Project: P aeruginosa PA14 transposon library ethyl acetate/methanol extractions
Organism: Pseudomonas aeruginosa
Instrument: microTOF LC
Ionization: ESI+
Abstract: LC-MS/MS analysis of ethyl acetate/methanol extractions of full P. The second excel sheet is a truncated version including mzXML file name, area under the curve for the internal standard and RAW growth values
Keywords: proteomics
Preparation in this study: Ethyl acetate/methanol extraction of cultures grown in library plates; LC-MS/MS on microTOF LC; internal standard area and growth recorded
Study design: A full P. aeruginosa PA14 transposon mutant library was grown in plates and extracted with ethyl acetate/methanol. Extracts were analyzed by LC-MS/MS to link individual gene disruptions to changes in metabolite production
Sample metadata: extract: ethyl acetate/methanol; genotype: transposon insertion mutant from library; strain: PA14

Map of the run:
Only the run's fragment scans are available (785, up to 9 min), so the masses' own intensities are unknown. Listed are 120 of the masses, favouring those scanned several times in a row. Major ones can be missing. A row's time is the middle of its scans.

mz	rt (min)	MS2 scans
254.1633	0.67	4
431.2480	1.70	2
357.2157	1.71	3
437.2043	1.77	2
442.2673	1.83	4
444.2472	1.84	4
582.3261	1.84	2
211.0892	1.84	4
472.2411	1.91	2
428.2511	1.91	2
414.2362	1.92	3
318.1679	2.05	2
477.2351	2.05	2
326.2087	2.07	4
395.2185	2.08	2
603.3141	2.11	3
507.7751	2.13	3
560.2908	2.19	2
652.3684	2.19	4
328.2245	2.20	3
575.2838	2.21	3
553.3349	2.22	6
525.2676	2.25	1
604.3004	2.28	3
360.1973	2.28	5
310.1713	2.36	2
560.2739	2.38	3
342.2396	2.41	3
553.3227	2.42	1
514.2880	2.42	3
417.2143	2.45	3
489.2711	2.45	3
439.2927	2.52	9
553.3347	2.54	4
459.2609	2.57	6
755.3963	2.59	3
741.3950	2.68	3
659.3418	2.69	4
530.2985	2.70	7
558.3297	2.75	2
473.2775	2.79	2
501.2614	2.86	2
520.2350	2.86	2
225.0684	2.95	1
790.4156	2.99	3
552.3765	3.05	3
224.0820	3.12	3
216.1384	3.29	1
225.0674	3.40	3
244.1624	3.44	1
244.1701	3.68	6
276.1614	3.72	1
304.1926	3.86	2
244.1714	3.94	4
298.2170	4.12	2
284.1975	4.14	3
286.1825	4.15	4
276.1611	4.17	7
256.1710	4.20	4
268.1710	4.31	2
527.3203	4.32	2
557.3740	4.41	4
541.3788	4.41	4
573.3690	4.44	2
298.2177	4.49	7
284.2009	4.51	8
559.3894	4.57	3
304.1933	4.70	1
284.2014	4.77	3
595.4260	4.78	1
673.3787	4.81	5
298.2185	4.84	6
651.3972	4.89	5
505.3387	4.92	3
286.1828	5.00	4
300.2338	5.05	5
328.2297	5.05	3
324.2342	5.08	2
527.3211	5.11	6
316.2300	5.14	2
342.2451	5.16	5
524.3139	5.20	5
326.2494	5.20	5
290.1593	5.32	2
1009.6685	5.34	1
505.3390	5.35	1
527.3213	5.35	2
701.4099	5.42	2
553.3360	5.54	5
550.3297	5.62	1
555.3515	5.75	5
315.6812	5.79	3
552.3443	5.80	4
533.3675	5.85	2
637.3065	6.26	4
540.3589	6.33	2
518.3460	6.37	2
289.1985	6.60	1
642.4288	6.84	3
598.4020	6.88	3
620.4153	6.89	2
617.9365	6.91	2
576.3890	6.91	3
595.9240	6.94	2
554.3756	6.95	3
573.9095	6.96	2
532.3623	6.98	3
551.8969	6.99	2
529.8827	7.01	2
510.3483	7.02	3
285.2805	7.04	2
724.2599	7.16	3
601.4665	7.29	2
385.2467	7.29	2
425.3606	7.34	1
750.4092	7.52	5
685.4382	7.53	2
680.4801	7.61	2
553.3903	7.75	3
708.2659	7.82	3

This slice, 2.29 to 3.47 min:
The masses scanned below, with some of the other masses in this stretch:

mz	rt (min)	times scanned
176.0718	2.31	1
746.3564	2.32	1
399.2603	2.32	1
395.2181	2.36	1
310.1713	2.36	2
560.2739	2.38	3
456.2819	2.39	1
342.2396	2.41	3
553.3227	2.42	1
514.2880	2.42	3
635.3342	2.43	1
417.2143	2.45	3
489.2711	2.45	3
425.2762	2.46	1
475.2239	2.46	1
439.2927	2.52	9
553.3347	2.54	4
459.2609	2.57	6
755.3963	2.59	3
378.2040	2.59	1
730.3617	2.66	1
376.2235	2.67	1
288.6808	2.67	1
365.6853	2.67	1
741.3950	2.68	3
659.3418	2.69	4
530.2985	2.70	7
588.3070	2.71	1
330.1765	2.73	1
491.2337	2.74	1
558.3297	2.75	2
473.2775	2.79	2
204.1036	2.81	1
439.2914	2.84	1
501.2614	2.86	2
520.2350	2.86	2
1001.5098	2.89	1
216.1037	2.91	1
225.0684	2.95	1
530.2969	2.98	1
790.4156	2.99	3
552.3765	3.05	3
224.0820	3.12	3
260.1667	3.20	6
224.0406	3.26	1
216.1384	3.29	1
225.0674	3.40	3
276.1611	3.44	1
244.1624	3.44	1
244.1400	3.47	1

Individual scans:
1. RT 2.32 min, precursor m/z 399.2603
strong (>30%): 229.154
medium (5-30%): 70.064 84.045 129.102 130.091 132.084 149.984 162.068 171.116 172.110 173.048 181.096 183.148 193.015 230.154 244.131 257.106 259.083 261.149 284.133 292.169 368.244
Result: Likely formula C19H34N4O5 ([M+H]+, ion C19H35N4O5+). A better scan would help confirm this.
Ranked candidates for C19H34N4O5 [M+H]+:
- 0.17 CCC(C)C(NC(=O)C1CCCN1C(=O)C(NC(=O)C(C)N)C(C)C)C(=O)O
- 0.83 none of these
Fragment ions:
- 70.064: C4H8N+
- 84.045: C4H6NO+
- 129.102: C6H13N2O+
- 171.116: C13H15+
- 181.096: C9H13N2O2+
- 183.148: C10H19N2O+
- 193.015: C9H5O5+
- 229.154: C11H21N2O3+
- 244.131: C10H18N3O4+
- 261.149: C16H21O3+

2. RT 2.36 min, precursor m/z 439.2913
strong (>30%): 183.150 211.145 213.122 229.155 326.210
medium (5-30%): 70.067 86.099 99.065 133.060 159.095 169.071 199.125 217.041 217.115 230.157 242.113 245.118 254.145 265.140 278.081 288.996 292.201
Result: Ion formula probably C22H39N4O5+.
Ranked candidates for C22H38N4O5 [M+H]+:
- 0.06 CC(C)CC(N)C(=O)N1CCCC1C(=O)N1CCCC1C(=O)NC(CC(C)C)C(=O)O
- 0.04 CCC(C)C(NC(=O)C1CCCN1C(=O)C1CCCN1C(=O)C(N)CC(C)C)C(=O)O (in silico)
- 0.03 CCC(C)C(N)C(=O)N1CCCC1C(=O)N1CCCC1C(=O)NC(C(=O)O)C(C)CC (in silico)
- 0.87 none of these
Fragment ions:
- 70.067: C4H8N+
- 133.060: C4H9N2O3+
- 169.071: C6H9N4O2+
- 183.150: C10H19N2O+
- 211.145: C11H19N2O2+
- 229.155: C11H21N2O3+
- 242.113: C10H16N3O4+
- 292.201: C16H26N3O2+

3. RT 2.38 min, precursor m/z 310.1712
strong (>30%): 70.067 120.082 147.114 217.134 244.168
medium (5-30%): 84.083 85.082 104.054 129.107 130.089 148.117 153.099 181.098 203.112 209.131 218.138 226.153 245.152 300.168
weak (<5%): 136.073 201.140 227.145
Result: Ion formula probably C19H21FN3+. A better scan would help confirm this. Some main peaks are unassigned, so the spectrum may be mixed.

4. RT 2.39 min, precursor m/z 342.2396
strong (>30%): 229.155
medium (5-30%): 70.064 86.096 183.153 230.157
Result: [M+H]+ of C17H31N3O4; a weak lead is diprotin A, CCC(C)C(N)C(=O)N1CCCC1C(=O)NC(C(=O)O)C(C)CC or something close to it. Likely class: Carboxylic acids and derivatives.
Ranked candidates for C17H31N3O4 [M+H]+:
- 0.32 diprotin A, CCC(C)C(N)C(=O)N1CCCC1C(=O)NC(C(=O)O)C(C)CC
- 0.03 Ile-Pro-Leu, CCC(C)C(N)C(=O)N1CCCC1C(=O)NC(CC(C)C)C(=O)O
- 0.03 Leu-Pro-Ile, CCC(C)C(NC(=O)C1CCCN1C(=O)C(N)CC(C)C)C(=O)O
- 0.03 CCC(C)C(N)C(=O)N1CCCC1C(=O)NC(C(=O)OC)C(C)C (in silico)
- 0.59 none of these
Fragment ions:
- 70.064: C4H8N+
- 86.096: C5H12N+
- 229.155: C11H21N2O3+

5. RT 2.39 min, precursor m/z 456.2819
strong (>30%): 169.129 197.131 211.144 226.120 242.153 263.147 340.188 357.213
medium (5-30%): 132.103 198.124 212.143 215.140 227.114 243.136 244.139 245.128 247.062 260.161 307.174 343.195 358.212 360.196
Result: Likely formula C21H37N5O6 ([M+H]+, ion C21H38N5O6+). A better scan would help confirm this.
Ranked candidates for C21H37N5O6 [M+H]+:
- 0.06 CC(C)CC(NC(=O)C(CCC(N)=O)NC(=O)C1CCCN1C(=O)C(N)C(C)C)C(=O)O (in silico)
- 0.04 CCC(C)C(NC(=O)C(CCC(N)=O)NC(=O)C1CCCN1C(=O)C(N)C(C)C)C(=O)O (in silico)
- 0.90 none of these
Fragment ions:
- 132.103: C6H14NO2+
- 198.124: C9H16N3O2+
- 211.144: C11H19N2O2+
- 212.143: C15H18N+
- 215.140: C10H19N2O3+
- 227.114: C9H15N4O3+
- 242.153: C16H20NO+
- 244.139: C9H18N5O3+
- 245.128: C14H17N2O2+
- 260.161: C11H22N3O4+
- 340.188: C16H26N3O5+
- 343.195: C15H27N4O5+
- 357.213: C16H29N4O5+

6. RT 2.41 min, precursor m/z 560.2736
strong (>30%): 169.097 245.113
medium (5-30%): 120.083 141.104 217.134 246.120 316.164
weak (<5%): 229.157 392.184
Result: [M+H]+ of C27H37N5O8; probably CC(N)C(=O)N1CCCC1C(=O)NC(Cc1ccccc1)C(=O)N1CCCC1C(=O)NC(CCC(=O)O)C(=O)O or a near isomer.
Fragment ions:
- 141.104: C7H13N2O+
- 169.097: C8H13N2O2+
- 217.134: C13H17N2O+
- 245.113: C10H17N2O5+
- 246.120: C8H16N5O4+

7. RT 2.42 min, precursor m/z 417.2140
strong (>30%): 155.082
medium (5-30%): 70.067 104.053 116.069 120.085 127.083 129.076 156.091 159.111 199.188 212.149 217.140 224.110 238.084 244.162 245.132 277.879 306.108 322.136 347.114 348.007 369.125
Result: Ion formula probably C21H29N4O5+. A better scan would help confirm this.
Ranked candidates for C21H28N4O5 [M+H]+:
- 0.23 NC(Cc1ccccc1)C(=O)N1CCCC1C(=O)NCC(=O)N1CCCC1C(=O)O
- 0.05 NCC(=O)N1CCCC1C(=O)NC(Cc1ccccc1)C(=O)N1CCCC1C(=O)O (in silico)
- 0.72 none of these
Fragment ions:
- 70.067: C4H8N+
- 116.069: C5H10NO2+
- 129.076: C4H9N4O+
- 155.082: C7H11N2O2+
- 159.111: C7H15N2O2+
- 245.132: C19H17+
- 306.108: C14H16N3O5+
- 322.136: C15H20N3O5+

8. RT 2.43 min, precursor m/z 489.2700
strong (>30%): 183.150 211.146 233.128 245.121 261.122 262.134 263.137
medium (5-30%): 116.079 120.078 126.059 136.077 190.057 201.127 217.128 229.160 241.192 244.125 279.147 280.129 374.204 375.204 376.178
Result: [M+H]+ of C25H36N4O6; a weak lead is CC(C)CC(N)C(=O)N1CCCC1C(=O)NC(Cc1ccc(O)cc1)C(=O)N1CCCC1C(=O)O or something close to it. Likely class: Polypeptides. A better scan would help confirm this.
Ranked candidates for C25H36N4O6 [M+H]+:
- 0.27 CC(C)CC(N)C(=O)N1CCCC1C(=O)NC(Cc1ccc(O)cc1)C(=O)N1CCCC1C(=O)O
- 0.04 CCC(C)C(N)C(=O)N1CCCC1C(=O)NC(Cc1ccc(O)cc1)C(=O)N1CCCC1C(=O)O (in silico)
- 0.69 none of these
Fragment ions:
- 120.078: C3H10N3O2+
- 136.077: C8H10NO+
- 183.150: C10H19N2O+
- 201.127: C14H17O+
- 217.128: C8H17N4O3+
- 229.160: C16H21O+
- 233.128: C13H17N2O2+
- 241.192: C13H25N2O2+
- 262.134: C17H16N3+
- 280.129: C13H18N3O4+
- 374.204: C20H28N3O4+

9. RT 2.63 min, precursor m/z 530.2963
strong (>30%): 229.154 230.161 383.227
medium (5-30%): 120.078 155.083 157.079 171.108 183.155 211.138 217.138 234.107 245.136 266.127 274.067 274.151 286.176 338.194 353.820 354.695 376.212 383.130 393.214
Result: Likely formula C27H39N5O6 ([M+H]+, ion C27H40N5O6+). A better scan would help confirm this.
Ranked candidates for C27H39N5O6 [M+H]+:
- 0.26 CCC(C)C(NC(=O)C1CCCN1C(=O)CNC(=O)C1CCCN1C(=O)C(N)Cc1ccccc1)C(=O)O
- 0.06 CC(C)CC(NC(=O)C1CCCN1C(=O)CNC(=O)C1CCCN1C(=O)C(N)Cc1ccccc1)C(=O)O (in silico)
- 0.03 CCC(C)C(NC(=O)C1CCCN1C(=O)C(Cc1ccccc1)NC(=O)C1CCCN1C(=O)CN)C(=O)O
- 0.65 none of these
Fragment ions:
- 120.078: C3H10N3O2+
- 155.083: C7H11N2O2+
- 211.138: C6H19N4O4+
- 229.154: C11H21N2O3+
- 230.161: C9H20N5O2+
- 234.107: C8H16N3O5+
- 245.136: C12H21O5+
- 274.151: C10H20N5O4+
- 286.176: C13H24N3O4+
- 376.212: C21H30NO5+

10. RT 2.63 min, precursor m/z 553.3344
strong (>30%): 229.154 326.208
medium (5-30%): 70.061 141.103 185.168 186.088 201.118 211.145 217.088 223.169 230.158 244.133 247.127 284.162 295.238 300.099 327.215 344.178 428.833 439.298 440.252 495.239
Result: [M+H]+ of C26H44N6O7; a weak lead is CCC(C)C(NC(=O)C(N)CC(N)=O)C(=O)N1CCCC1C(=O)N1CCCC1C(=O)NC(CC(C)C)C(=O)O or something close to it. Likely class: Polypeptides. A better scan would help confirm this.
Ranked candidates for C26H44N6O7 [M+H]+:
- 0.28 CCC(C)C(NC(=O)C(N)CC(N)=O)C(=O)N1CCCC1C(=O)N1CCCC1C(=O)NC(CC(C)C)C(=O)O
- 0.08 CCC(C)C(NC(=O)C1CCCN1C(=O)C1CCCN1C(=O)C(NC(=O)C(N)CC(N)=O)C(C)CC)C(=O)O (in silico)
- 0.64 none of these
Fragment ions:
- 141.103: C7H13N2O+
- 186.088: C7H12N3O3+
- 211.145: C11H19N2O2+
- 229.154: C11H21N2O3+
- 244.133: C15H18NO2+
- 295.238: C17H31N2O2+

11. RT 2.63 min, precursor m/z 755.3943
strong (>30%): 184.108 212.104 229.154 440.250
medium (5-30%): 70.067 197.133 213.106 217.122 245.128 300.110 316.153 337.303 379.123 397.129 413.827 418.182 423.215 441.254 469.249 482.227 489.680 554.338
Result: Likely formula C33H54N8O12 ([M+H]+, ion C33H55N8O12+). A better scan would help confirm this.
Fragment ions:
- 70.067: C4H8N+
- 184.108: C8H14N3O2+
- 212.104: C9H14N3O3+

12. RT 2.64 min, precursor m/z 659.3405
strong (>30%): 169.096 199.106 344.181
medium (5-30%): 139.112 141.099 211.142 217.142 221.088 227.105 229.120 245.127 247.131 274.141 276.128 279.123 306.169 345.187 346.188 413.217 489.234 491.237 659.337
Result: Ion formula probably C32H47N6O9+.
Ranked candidates for C32H46N6O9 [M+H]+:
- 0.11 CC(NC(=O)C1CCCN1)C(=O)NC(Cc1ccccc1)C(=O)N1CCCC1C(=O)NC(CCCCNC(=O)CCC(=O)O)C(=O)O (in silico)
- 0.05 CC(NC(=O)C(N)C(C)C)C(=O)N1CCCC1C(=O)NC(Cc1ccccc1)C(=O)N1CCCC1C(=O)NC(CCC(=O)O)C(=O)O
- 0.84 none of these
Fragment ions:
- 139.112: C9H15O+
- 169.096: C8H13N2O2+
- 221.088: C6H13N4O5+
- 276.128: C9H18N5O5+

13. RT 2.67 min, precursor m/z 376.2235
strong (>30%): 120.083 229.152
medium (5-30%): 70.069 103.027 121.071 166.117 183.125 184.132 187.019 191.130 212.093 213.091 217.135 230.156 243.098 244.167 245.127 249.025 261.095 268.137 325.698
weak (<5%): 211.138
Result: Ion formula probably C20H30N3O4+.
Ranked candidates for C20H29N3O4 [M+H]+:
- 0.32 Phe-Pro-Ile, CCC(C)C(NC(=O)C1CCCN1C(=O)C(N)Cc1ccccc1)C(=O)O
- 0.04 CC(C)C(NC(=O)C1CCN(C(=O)C(N)Cc2ccccc2)CC1)C(=O)O
- 0.64 none of these
Fragment ions:
- 166.117: C5H16N3O3+
- 184.132: C10H18NO2+
- 212.093: C10H14NO4+
- 213.091: C14H13O2+
- 217.135: C13H17N2O+
- 229.152: C11H21N2O3+
- 245.127: C14H17N2O2+

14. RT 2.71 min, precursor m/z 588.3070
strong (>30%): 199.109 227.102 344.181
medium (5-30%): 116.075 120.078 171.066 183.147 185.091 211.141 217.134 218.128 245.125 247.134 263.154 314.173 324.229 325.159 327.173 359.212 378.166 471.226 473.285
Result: Likely formula C29H41N5O8 ([M+H]+, ion C29H42N5O8+). A better scan would help confirm this.
Fragment ions:
- 120.078: C3H10N3O2+
- 185.091: C8H13N2O3+
- 199.109: C9H15N2O3+
- 211.141: C6H19N4O4+
- 217.134: C13H17N2O+
- 218.128: C12H16N3O+
- 227.102: C10H15N2O4+
- 245.125: C9H17N4O4+
- 247.134: C15H19O3+
- 263.154: C18H19N2+
- 325.159: C12H25N2O8+
- 471.226: C24H31N4O6+

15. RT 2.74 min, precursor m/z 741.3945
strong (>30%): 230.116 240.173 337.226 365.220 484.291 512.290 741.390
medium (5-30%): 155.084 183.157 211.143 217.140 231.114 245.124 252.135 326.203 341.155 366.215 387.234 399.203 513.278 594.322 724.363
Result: [M+H]+ of C36H52N8O9; a weak lead is CCC(C)C(NC(=O)C1CCCN1C(=O)CNC(=O)C1CCCN1C(=O)C(N)Cc1ccccc1)C(=O)N1CCCC1C(=O)NC(CC(N)=O)C(=O)O or something close to it.
Fragment ions:
- 155.084: C12H11+
- 217.140: C7H17N6O2+
- 252.135: C12H18N3O3+
- 326.203: C11H28N5O6+
- 724.363: C36H50N7O9+
- 741.390: C36H53N8O9+ (precursor)

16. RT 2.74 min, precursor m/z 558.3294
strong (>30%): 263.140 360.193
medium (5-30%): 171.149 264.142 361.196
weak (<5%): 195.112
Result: [M+H]+ of C29H43N5O6; probably CC(C)C(N)C(=O)NC(C(=O)N1CCCC1C(=O)N1CCCC1C(=O)NC(Cc1ccccc1)C(=O)O)C(C)C or a near isomer. Likely class: Polypeptides.
Fragment ions:
- 171.149: C9H19N2O+
- 195.112: C10H15N2O2+
- 360.193: C19H26N3O4+

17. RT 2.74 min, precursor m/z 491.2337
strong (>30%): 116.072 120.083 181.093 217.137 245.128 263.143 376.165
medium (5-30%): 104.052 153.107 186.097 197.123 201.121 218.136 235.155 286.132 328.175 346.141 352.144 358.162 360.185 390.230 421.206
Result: Ion formula probably C24H35N4O5S+.
Ranked candidates for C24H34N4O5S [M+H]+:
- 0.05 CSCCC(N)C(=O)N1CCCC1C(=O)NC(Cc1ccccc1)C(=O)N1CCCC1C(=O)O (in silico)
- 0.03 CSCCC(NC(=O)C1CCCN1C(=O)C(N)Cc1ccccc1)C(=O)N1CCCC1C(=O)O (in silico)
- 0.03 CSCCC(NC(=O)C(Cc1ccccc1)NC(=O)C1CCCN1)C(=O)N1CCCC1C(=O)O (in silico)
- 0.89 none of these
Fragment ions:
- 104.052: C4H10NS+
- 116.072: C5H10NO2+
- 181.093: C4H13N4O4+
- 197.123: C5H17N4O4+
- 201.121: C9H17N2O3+
- 217.137: C10H21N2OS+
- 245.128: C14H17N2O2+
- 328.175: C20H26NOS+
- 360.185: C17H30NO5S+
- 390.230: C22H32NO5+

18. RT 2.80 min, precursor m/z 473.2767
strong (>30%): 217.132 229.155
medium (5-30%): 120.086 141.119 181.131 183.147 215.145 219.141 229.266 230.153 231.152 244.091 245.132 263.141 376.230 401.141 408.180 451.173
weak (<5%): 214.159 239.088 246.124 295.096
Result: Likely formula C25H36N4O5 ([M+H]+, ion C25H37N4O5+). Likely class: Polypeptides. A better scan would help confirm this.
Ranked candidates for C25H36N4O5 [M+H]+:
- 0.15 CCC(C)C(NC(=O)C1CCCN1C(=O)C(Cc1ccccc1)NC(=O)C1CCCN1)C(=O)O (in silico)
- 0.03 CC(C)CC(NC(=O)C1CCCN1C(=O)C(Cc1ccccc1)NC(=O)C1CCCN1)C(=O)O (in silico)
- 0.82 none of these
Fragment ions:
- 181.131: C5H17N4O3+
- 183.147: C10H19N2O+
- 214.159: C15H20N+
- 215.145: C15H19O+
- 217.132: C13H17N2O+
- 229.155: C11H21N2O3+
- 230.153: C15H20NO+
- 239.088: C19H11+
- 244.091: C9H14N3O5+
- 245.132: C19H17+
- 246.124: C13H16N3O2+

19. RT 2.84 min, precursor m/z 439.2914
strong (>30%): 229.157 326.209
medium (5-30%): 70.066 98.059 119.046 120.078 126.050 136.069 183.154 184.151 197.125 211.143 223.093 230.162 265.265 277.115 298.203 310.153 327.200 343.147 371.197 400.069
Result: Ion formula probably C22H39N4O5+.
Ranked candidates for C22H38N4O5 [M+H]+:
- 0.06 CC(C)CC(N)C(=O)N1CCCC1C(=O)N1CCCC1C(=O)NC(CC(C)C)C(=O)O
- 0.05 CCC(C)C(N)C(=O)N1CCCC1C(=O)N1CCCC1C(=O)NC(C(=O)O)C(C)CC (in silico)
- 0.89 none of these
Fragment ions:
- 70.066: C4H8N+
- 98.059: C5H8NO+
- 119.046: C3H7N2O3+
- 120.078: C3H10N3O2+
- 197.125: C5H17N4O4+
- 211.143: C11H19N2O2+
- 265.265: C17H33N2+
- 298.203: C16H28NO4+
- 327.200: C15H27N4O4+

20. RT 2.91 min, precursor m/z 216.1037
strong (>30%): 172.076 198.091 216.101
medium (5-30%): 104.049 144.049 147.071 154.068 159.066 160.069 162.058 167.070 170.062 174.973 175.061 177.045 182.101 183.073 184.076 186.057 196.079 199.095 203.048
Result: Likely formula C13H13NO2 ([M+H]+, ion C13H14NO2+).
Fragment ions:
- 104.049: C7H6N+
- 170.062: C11H8NO+
- 172.076: C11H10NO+
- 184.076: C12H10NO+
- 198.091: C13H12NO+
- 216.101: C13H14NO2+ (precursor)

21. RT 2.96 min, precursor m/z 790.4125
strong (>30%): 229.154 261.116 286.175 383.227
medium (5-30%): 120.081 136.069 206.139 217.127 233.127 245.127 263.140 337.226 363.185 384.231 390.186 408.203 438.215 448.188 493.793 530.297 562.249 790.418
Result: Likely formula C41H55N7O9 ([M+H]+, ion C41H56N7O9+).
Ranked candidates for C41H55N7O9 [M+H]+:
- 0.48 CCC(C)C(NC(=O)C1CCCN1C(=O)CNC(=O)C1CCCN1C(=O)C(Cc1ccccc1)NC(=O)C1CCCN1C(=O)C(N)Cc1ccc(O)cc1)C(=O)O
- 0.09 CCC(C)C(NC(=O)C1CCCN1C(=O)C(Cc1ccccc1)NC(=O)C1CCCN1C(=O)CNC(=O)C1CCCN1C(=O)C(N)Cc1ccc(O)cc1)C(=O)O
- 0.43 none of these
Fragment ions:
- 120.081: C8H10N+
- 229.154: C11H21N2O3+
- 233.127: C13H17N2O2+
- 245.127: C14H17N2O2+
- 790.418: C41H56N7O9+ (precursor)

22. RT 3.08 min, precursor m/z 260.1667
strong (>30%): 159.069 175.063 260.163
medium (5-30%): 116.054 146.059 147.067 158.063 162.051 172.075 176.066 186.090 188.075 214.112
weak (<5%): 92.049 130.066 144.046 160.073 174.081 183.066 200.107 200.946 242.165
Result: Probably not a sample metabolite as such: calcium adduct ion, CaC15H26N+.

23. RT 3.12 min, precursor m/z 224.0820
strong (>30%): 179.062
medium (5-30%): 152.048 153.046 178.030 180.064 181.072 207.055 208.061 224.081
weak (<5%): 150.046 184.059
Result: Likely formula C13H9N3O ([M+H]+, ion C13H10N3O+).
Ranked candidates for C13H9N3O [M+H]+:
- 0.44 phenazine-1-carboxamide, NC(=O)c1cccc2nc3ccccc3nc12
- 0.56 none of these
Fragment ions:
- 152.048: C11H6N+
- 179.062: C12H7N2+
- 207.055: C13H7N2O+
- 224.081: C13H10N3O+ (precursor)

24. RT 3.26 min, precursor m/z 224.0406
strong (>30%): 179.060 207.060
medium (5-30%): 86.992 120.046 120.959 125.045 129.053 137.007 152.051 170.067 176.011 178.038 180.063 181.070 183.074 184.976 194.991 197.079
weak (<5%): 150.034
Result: Ion formula probably C10H10NO3S+. A better scan would help confirm this. Some main peaks are unassigned, so the spectrum may be mixed.

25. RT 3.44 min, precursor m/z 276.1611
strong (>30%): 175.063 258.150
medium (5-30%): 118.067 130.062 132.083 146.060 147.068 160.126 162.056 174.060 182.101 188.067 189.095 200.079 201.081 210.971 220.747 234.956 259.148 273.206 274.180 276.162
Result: Ion formula probably C16H22NO3+.
Ranked candidates for C16H21NO3 [M+H]+:
- 0.11 CCCC(O)CCCc1nc2ccccc2c(O)c1O (in silico)
- 0.08 2-(3-ethyl-2-hydroxypentyl)-4H-isoquinoline-1,3-dione, CCC(CC)C(O)CN1C(=O)Cc2ccccc2C1=O
- 0.81 none of these
Fragment ions:
- 146.060: C9H8NO+
- 162.056: C9H8NO2+
- 258.150: C16H20NO2+
- 276.162: C16H22NO3+ (precursor)

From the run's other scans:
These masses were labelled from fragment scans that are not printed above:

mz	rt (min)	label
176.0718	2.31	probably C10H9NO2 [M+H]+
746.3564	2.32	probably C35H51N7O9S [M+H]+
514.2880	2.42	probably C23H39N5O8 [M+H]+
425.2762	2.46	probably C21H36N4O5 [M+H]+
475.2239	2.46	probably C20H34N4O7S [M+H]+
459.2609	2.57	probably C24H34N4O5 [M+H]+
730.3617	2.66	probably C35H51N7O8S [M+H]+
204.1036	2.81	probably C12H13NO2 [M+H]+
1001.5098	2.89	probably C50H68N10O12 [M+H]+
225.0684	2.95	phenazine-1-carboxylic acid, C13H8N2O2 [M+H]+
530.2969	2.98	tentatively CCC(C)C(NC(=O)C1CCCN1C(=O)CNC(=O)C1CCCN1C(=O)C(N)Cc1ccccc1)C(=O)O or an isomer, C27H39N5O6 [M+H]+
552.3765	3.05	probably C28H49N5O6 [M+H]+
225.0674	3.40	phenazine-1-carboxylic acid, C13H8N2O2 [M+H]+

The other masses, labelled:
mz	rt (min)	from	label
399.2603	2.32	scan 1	probably C19H34N4O5 [M+H]+
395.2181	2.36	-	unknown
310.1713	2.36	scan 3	tentatively C19H21FN3+ (the spectrum may be mixed)
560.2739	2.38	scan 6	likely CC(N)C(=O)N1CCCC1C(=O)NC(Cc1ccccc1)C(=O)N1CCCC1C(=O)NC(CCC(=O)O)C(=O)O or an isomer, C27H37N5O8 [M+H]+
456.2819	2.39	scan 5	probably C21H37N5O6 [M+H]+
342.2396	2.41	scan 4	tentatively diprotin A or an isomer, C17H31N3O4 [M+H]+
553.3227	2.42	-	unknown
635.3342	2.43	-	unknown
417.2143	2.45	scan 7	tentatively C21H29N4O5+
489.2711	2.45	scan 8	tentatively CC(C)CC(N)C(=O)N1CCCC1C(=O)NC(Cc1ccc(O)cc1)C(=O)N1CCCC1C(=O)O or an isomer, C25H36N4O6 [M+H]+
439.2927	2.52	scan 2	tentatively C22H39N4O5+
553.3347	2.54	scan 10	tentatively CCC(C)C(NC(=O)C(N)CC(N)=O)C(=O)N1CCCC1C(=O)N1CCCC1C(=O)NC(CC(C)C)C(=O)O or an isomer, C26H44N6O7 [M+H]+
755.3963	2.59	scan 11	probably C33H54N8O12 [M+H]+
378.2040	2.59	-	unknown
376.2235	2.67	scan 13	tentatively C20H30N3O4+
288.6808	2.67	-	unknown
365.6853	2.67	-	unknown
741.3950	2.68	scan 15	tentatively CCC(C)C(NC(=O)C1CCCN1C(=O)CNC(=O)C1CCCN1C(=O)C(N)Cc1ccccc1)C(=O)N1CCCC1C(=O)NC(CC(N)=O)C(=O)O or an isomer, C36H52N8O9 [M+H]+
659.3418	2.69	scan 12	tentatively C32H47N6O9+
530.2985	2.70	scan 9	probably C27H39N5O6 [M+H]+
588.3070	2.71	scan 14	probably C29H41N5O8 [M+H]+
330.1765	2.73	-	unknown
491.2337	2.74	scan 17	tentatively C24H35N4O5S+
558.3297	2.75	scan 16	likely CC(C)C(N)C(=O)NC(C(=O)N1CCCC1C(=O)N1CCCC1C(=O)NC(Cc1ccccc1)C(=O)O)C(C)C or an isomer, C29H43N5O6 [M+H]+
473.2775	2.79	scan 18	probably C25H36N4O5 [M+H]+
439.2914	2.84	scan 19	tentatively C22H39N4O5+
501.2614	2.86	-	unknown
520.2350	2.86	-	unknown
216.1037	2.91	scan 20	probably C13H13NO2 [M+H]+
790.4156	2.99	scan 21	probably C41H55N7O9 [M+H]+
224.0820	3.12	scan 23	probably C13H9N3O [M+H]+
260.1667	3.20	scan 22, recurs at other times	probably a calcium adduct ion (perhaps background, or a peak's tail)
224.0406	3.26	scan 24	tentatively C10H10NO3S+ (the spectrum may be mixed)
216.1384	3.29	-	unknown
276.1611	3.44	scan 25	tentatively C16H22NO3+
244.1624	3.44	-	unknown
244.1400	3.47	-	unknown